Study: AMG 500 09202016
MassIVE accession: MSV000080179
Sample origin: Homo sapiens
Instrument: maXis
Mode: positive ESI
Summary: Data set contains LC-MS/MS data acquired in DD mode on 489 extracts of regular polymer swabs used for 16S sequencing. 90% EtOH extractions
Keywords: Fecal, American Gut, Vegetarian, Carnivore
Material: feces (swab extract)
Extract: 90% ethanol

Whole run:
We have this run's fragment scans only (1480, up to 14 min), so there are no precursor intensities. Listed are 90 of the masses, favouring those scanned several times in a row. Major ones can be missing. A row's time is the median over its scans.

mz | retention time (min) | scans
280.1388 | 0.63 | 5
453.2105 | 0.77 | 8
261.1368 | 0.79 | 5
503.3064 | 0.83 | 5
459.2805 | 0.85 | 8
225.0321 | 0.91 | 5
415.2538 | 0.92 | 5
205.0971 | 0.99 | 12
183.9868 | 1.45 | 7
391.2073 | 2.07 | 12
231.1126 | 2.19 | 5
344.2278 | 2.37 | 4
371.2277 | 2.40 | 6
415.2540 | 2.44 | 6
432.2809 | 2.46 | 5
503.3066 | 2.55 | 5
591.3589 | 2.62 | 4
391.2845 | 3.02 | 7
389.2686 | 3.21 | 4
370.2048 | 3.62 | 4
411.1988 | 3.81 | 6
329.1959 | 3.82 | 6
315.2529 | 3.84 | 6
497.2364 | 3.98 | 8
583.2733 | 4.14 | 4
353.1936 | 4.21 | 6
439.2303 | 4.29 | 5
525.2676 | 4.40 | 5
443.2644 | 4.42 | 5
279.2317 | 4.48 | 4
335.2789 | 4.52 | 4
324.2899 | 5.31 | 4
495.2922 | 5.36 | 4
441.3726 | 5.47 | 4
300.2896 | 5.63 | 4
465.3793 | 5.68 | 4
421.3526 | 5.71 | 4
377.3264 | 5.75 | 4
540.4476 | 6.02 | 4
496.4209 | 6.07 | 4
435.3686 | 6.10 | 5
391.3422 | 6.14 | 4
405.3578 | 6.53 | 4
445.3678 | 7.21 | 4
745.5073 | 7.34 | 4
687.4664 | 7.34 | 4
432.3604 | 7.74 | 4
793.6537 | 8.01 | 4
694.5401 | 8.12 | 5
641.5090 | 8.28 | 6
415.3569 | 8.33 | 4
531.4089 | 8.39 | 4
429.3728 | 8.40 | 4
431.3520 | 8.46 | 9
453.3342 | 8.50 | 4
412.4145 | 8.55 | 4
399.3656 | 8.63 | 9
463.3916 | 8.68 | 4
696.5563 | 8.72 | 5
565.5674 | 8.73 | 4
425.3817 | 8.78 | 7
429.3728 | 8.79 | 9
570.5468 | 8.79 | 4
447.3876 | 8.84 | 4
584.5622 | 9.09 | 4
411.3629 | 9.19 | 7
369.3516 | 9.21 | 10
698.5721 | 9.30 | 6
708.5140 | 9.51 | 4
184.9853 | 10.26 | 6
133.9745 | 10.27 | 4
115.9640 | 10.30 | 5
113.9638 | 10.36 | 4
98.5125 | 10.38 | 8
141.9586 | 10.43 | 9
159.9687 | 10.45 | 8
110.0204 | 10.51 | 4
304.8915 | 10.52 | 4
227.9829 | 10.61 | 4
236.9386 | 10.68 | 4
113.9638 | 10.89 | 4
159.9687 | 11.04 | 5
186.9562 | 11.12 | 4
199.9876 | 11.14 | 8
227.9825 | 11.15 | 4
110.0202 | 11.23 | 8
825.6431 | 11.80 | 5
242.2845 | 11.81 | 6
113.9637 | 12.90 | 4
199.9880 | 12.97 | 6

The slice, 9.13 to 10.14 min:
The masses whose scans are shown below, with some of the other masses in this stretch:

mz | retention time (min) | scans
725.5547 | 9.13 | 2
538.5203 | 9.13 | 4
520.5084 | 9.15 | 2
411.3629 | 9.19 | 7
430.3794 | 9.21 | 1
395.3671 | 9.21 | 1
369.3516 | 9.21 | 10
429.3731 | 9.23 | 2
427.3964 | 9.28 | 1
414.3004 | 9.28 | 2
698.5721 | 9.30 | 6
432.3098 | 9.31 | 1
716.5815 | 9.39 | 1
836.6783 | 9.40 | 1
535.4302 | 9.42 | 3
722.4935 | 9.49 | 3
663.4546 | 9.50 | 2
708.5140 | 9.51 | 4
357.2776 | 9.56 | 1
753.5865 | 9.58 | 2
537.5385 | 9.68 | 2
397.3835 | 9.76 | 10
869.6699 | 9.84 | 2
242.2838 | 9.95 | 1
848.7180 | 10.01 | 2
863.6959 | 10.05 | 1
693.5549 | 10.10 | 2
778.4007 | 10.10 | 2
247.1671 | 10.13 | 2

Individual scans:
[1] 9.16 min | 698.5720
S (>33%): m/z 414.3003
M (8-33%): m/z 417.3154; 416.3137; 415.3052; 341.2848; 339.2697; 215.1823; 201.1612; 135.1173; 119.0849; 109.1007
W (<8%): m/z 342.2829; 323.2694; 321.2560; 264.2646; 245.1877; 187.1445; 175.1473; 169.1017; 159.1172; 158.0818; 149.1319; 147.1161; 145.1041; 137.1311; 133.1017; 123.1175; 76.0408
Likely formula C44H75NO5 ([M+H]+, ion C44H76NO5+). (p = 0.82).
Possible structures for C44H75NO5 [M+H]+ (probability):
  45% CCCCCCCCC=CCCCCCCCC(=O)OC1CCC2(C)C(CCC3C2CCC2(C)C(C(C)CCC(=O)NCC(=O)O)CCC32)C1
  5% CCCCCCCCC=CCCCCCCCC(=O)OC1CC2C(CCC3CCCCC32C)C2CCC(C(C)CCC(=O)NCC(=O)O)C12C (in silico)
  50% other
Peak formulas, by exact mass:
  109.1007 C8H13+
  119.0849 C9H11+
  123.1175 C9H15+
  133.1017 C10H13+
  135.1173 C10H15+
  147.1161 C11H15+
  149.1319 C11H17+
  158.0818 C7H12NO3+
  159.1172 C12H15+
  169.1017 C13H13+
  175.1473 C13H19+
  339.2697 C24H35O+
  341.2848 C24H37O+
  414.3003 C26H40NO3+

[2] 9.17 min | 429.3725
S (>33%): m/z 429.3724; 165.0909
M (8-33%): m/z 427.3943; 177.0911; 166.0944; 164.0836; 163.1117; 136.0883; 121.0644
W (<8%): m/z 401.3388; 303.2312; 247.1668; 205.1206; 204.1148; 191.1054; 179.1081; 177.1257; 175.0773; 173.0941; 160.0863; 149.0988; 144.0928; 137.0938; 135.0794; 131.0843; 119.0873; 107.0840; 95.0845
Likely formula C29H48O2 ([M+H]+, ion C29H49O2+). (p = 0.82).
Peak formulas, by exact mass:
  121.0644 C8H9O+
  136.0883 C9H12O+•
  163.1117 C11H15O+
  164.0836 C10H12O2+•
  165.0909 C10H13O2+
  177.0911 C11H13O2+
  429.3724 C29H49O2+ (precursor)

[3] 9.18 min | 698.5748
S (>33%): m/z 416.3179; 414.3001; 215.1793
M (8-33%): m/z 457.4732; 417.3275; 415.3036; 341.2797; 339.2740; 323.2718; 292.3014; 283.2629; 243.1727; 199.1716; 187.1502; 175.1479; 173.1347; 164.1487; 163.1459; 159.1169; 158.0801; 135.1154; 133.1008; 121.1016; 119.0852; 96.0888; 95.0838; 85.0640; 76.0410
Composition C44H76NO5+; not identified further. This scan alone may not settle the call.

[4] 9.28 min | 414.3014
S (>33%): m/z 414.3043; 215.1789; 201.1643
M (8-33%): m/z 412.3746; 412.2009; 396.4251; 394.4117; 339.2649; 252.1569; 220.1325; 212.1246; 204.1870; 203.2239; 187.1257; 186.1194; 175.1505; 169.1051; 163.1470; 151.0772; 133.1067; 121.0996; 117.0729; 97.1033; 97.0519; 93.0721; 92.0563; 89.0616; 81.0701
Low-mass fragments fit 81.0701 C6H9+.

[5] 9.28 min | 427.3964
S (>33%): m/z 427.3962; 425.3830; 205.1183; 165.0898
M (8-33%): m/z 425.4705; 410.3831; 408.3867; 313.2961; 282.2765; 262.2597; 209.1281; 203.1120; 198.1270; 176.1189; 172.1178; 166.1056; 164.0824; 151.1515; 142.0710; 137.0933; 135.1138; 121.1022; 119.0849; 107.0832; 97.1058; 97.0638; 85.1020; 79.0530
Unassigned.

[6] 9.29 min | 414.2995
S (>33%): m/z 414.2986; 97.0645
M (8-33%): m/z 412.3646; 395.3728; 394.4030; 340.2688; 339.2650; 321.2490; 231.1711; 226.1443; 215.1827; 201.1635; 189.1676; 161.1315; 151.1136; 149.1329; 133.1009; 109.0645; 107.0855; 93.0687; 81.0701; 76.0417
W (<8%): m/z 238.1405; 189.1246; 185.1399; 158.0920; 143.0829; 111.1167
Best ion formula, uncertain: C26H40NO3+. May be an in-source fragment.

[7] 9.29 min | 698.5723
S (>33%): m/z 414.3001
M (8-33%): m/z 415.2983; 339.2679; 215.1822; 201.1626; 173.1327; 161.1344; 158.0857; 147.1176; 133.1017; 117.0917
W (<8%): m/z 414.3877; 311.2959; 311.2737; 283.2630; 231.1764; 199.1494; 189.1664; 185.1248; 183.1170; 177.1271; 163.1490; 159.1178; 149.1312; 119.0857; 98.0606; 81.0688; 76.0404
Best ion formula, uncertain: C44H76NO5+. (p = 0.76).
Peak formulas, by exact mass:
  117.0917 C6H13O2+
  119.0857 C9H11+
  133.1017 C10H13+
  147.1176 C11H15+
  173.1327 C13H17+
  177.1271 C12H17O+
  183.1170 C14H15+
  283.2630 C18H35O2+
  339.2679 C24H35O+
  414.3001 C26H40NO3+

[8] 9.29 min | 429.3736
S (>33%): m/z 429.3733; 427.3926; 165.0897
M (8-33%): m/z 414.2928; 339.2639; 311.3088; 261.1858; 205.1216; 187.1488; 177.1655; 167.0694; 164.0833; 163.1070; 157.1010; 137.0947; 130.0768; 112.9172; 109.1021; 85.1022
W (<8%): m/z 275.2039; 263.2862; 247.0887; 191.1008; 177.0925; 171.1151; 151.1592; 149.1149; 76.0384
Composition C29H49O2+; not identified further. This scan alone may not settle the call.

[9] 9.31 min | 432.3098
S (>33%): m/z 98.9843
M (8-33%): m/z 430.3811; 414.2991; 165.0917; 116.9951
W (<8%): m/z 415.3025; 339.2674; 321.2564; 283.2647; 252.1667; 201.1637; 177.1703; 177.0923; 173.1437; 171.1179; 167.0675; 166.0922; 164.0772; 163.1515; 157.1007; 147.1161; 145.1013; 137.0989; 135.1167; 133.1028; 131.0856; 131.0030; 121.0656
Losses from the precursor: H2O to 414.2991. Low-mass fragments fit 165.0917 C10H13O2+.

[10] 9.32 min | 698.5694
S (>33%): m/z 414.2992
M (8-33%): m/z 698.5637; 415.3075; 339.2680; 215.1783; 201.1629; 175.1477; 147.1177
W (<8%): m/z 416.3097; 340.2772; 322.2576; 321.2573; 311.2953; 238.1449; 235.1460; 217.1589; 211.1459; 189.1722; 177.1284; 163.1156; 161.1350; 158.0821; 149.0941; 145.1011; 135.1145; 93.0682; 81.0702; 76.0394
Best ion formula, uncertain: C44H76NO5+. This scan alone may not settle the call.

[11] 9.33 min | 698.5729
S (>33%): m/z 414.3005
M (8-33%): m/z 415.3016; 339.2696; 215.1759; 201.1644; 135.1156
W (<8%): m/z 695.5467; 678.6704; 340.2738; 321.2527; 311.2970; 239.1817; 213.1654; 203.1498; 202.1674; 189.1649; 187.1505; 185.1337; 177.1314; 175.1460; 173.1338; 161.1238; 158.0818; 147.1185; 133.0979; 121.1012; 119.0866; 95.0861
Best ion formula, uncertain: C44H76NO5+. This scan alone may not settle the call. (p = 0.75).
Possible structures for C44H77NO6 [M+H-H2O]+ (probability):
  22% CCCCCCCCCCCCCCCCCC(=O)OC1CCC2(C)C(CCC3C2CC(O)C2(C)C(C(C)CCC(=O)NCC(=O)O)CCC32)C1
  78% other
Peak formulas, by exact mass:
  119.0866 C9H11+
  121.1012 C9H13+
  189.1649 C14H21+
  201.1644 C15H21+
  339.2696 C24H35O+
  414.3005 C26H40NO3+

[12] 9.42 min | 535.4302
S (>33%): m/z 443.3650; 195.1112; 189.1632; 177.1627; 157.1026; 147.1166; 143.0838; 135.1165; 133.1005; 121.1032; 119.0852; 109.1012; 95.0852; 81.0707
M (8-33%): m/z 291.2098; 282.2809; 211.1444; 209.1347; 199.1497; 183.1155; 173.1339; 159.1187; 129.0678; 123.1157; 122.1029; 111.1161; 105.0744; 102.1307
Best ion formula, uncertain: C40H55+.

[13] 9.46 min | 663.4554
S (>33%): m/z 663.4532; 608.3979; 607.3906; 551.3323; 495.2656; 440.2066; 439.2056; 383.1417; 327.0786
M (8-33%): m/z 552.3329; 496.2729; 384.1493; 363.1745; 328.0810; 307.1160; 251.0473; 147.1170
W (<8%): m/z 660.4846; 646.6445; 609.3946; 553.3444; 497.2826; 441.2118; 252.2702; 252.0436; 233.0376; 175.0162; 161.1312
[M+H]+ of C42H63O4P, probably Tris(2,4-di-tert-butylphenyl)phosphate, CC(C)(C)c1ccc(OP(=O)(Oc2ccc(C(C)(C)C)cc2C(C)(C)C)Oc2ccc(C(C)(C)C)cc2C(C)(C)C)c(C(C)(C)C)c1. (p = 0.82).
Possible structures for C42H63O4P [M+H]+ (probability):
  82% Tris(2,4-di-tert-butylphenyl)phosphate, CC(C)(C)c1ccc(OP(=O)(Oc2ccc(C(C)(C)C)cc2C(C)(C)C)Oc2ccc(C(C)(C)C)cc2C(C)(C)C)c(C(C)(C)C)c1
  18% other
Peak formulas, by exact mass:
  147.1170 C11H15+
  251.0473 C12H12O4P+
  327.0786 C18H16O4P+
  363.1745 C27H23O+
  383.1417 C22H24O4P+
  384.1493 C22H25O4P+•
  495.2656 C30H40O4P+
  496.2729 C30H41O4P+•
  607.3906 C38H56O4P+
  608.3979 C38H57O4P+•
  663.4532 C42H64O4P+ (precursor)

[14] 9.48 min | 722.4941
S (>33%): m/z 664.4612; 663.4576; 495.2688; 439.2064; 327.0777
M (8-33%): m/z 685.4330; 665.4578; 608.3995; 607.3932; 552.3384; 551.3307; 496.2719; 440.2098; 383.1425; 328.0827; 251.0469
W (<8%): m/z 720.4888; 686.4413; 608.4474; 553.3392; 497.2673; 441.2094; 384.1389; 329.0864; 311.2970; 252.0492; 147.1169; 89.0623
Best ion formula, uncertain: C44H69NO5P+.

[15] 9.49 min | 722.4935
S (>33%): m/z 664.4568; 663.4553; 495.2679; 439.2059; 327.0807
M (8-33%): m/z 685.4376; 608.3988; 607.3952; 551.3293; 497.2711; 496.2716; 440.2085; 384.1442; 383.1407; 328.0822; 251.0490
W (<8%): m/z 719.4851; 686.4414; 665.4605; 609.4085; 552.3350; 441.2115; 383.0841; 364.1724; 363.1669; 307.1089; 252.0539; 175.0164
Best ion formula, uncertain: C44H69NO5P+.

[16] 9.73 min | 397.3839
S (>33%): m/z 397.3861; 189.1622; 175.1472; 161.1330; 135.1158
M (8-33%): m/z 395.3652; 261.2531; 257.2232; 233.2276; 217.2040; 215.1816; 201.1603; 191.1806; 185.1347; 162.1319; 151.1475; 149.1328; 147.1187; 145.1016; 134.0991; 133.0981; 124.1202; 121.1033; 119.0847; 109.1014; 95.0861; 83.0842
Low-mass fragments fit 161.1330 C12H17+, 149.1328 C11H17+, 145.1016 C11H13+, 109.1014 C8H13+.

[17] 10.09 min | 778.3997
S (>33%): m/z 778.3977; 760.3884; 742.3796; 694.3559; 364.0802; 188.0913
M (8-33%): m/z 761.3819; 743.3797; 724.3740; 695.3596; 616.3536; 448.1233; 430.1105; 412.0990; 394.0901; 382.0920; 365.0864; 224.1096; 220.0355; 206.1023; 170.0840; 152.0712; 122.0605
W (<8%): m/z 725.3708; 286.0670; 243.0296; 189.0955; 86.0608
Losses from the precursor: H2O to 760.3884, 2 H2O to 742.3796. Low-mass fragments fit 152.0712 C8H10NO2+, 122.0605 C7H8NO+.

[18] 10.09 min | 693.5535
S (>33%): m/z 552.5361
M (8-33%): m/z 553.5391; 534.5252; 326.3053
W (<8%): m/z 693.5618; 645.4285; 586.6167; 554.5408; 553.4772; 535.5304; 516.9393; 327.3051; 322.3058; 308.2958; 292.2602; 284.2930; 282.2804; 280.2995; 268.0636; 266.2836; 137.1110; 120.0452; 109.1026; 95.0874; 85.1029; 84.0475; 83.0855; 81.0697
Probably PE-Cer 35:0;O3, C37H77N2O7P, as [M+H]+. (p = 0.89).
Peak formulas, by exact mass:
  282.2804 C18H36NO+
  308.2958 C20H38NO+
  326.3053 C20H40NO2+
  534.5252 C35H68NO2+
  552.5361 C35H70NO3+
  693.5618 C37H78N2O7P+ (precursor)

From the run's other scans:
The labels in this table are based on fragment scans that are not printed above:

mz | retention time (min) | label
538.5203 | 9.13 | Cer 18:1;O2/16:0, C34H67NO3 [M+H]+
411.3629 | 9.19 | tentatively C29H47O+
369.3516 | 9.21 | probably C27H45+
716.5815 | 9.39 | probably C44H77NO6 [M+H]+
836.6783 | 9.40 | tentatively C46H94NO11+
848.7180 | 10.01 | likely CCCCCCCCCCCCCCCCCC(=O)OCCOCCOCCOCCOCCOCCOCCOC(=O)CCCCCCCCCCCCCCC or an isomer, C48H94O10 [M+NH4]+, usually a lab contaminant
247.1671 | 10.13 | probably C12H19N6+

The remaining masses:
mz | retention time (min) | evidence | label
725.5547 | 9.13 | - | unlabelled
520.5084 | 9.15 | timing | probably [M+H-H2O]+ of the molecule that gives 538.5203 (Cer 18:1;O2/16:0)
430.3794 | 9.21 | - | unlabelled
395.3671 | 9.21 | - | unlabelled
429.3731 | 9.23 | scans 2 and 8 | probably C29H48O2 [M+H]+
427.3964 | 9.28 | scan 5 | unlabelled
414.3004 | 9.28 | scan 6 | tentatively C26H40NO3+
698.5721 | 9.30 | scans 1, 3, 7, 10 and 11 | probably C44H75NO5 [M+H]+
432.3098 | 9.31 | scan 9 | unlabelled
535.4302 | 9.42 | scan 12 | tentatively C40H55+
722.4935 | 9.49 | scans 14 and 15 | tentatively C44H69NO5P+
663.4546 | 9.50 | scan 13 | likely Tris(2,4-di-tert-butylphenyl)phosphate, C42H63O4P [M+H]+, usually a lab contaminant
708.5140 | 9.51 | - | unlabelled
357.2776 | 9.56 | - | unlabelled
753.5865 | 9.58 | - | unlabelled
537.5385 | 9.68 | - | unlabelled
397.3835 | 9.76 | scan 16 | unlabelled
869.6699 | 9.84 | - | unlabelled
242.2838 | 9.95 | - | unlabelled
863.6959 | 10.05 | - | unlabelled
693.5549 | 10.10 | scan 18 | likely PE-Cer 35:0;O3, C37H77N2O7P [M+H]+
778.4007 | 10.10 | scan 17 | unlabelled

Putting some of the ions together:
- At 9.13 min, 2 masses probably come from one molecule, Cer 18:1;O2/16:0 (C34H67NO3): 538.5203 [M+H]+ and 520.5084 [M+H-H2O]+.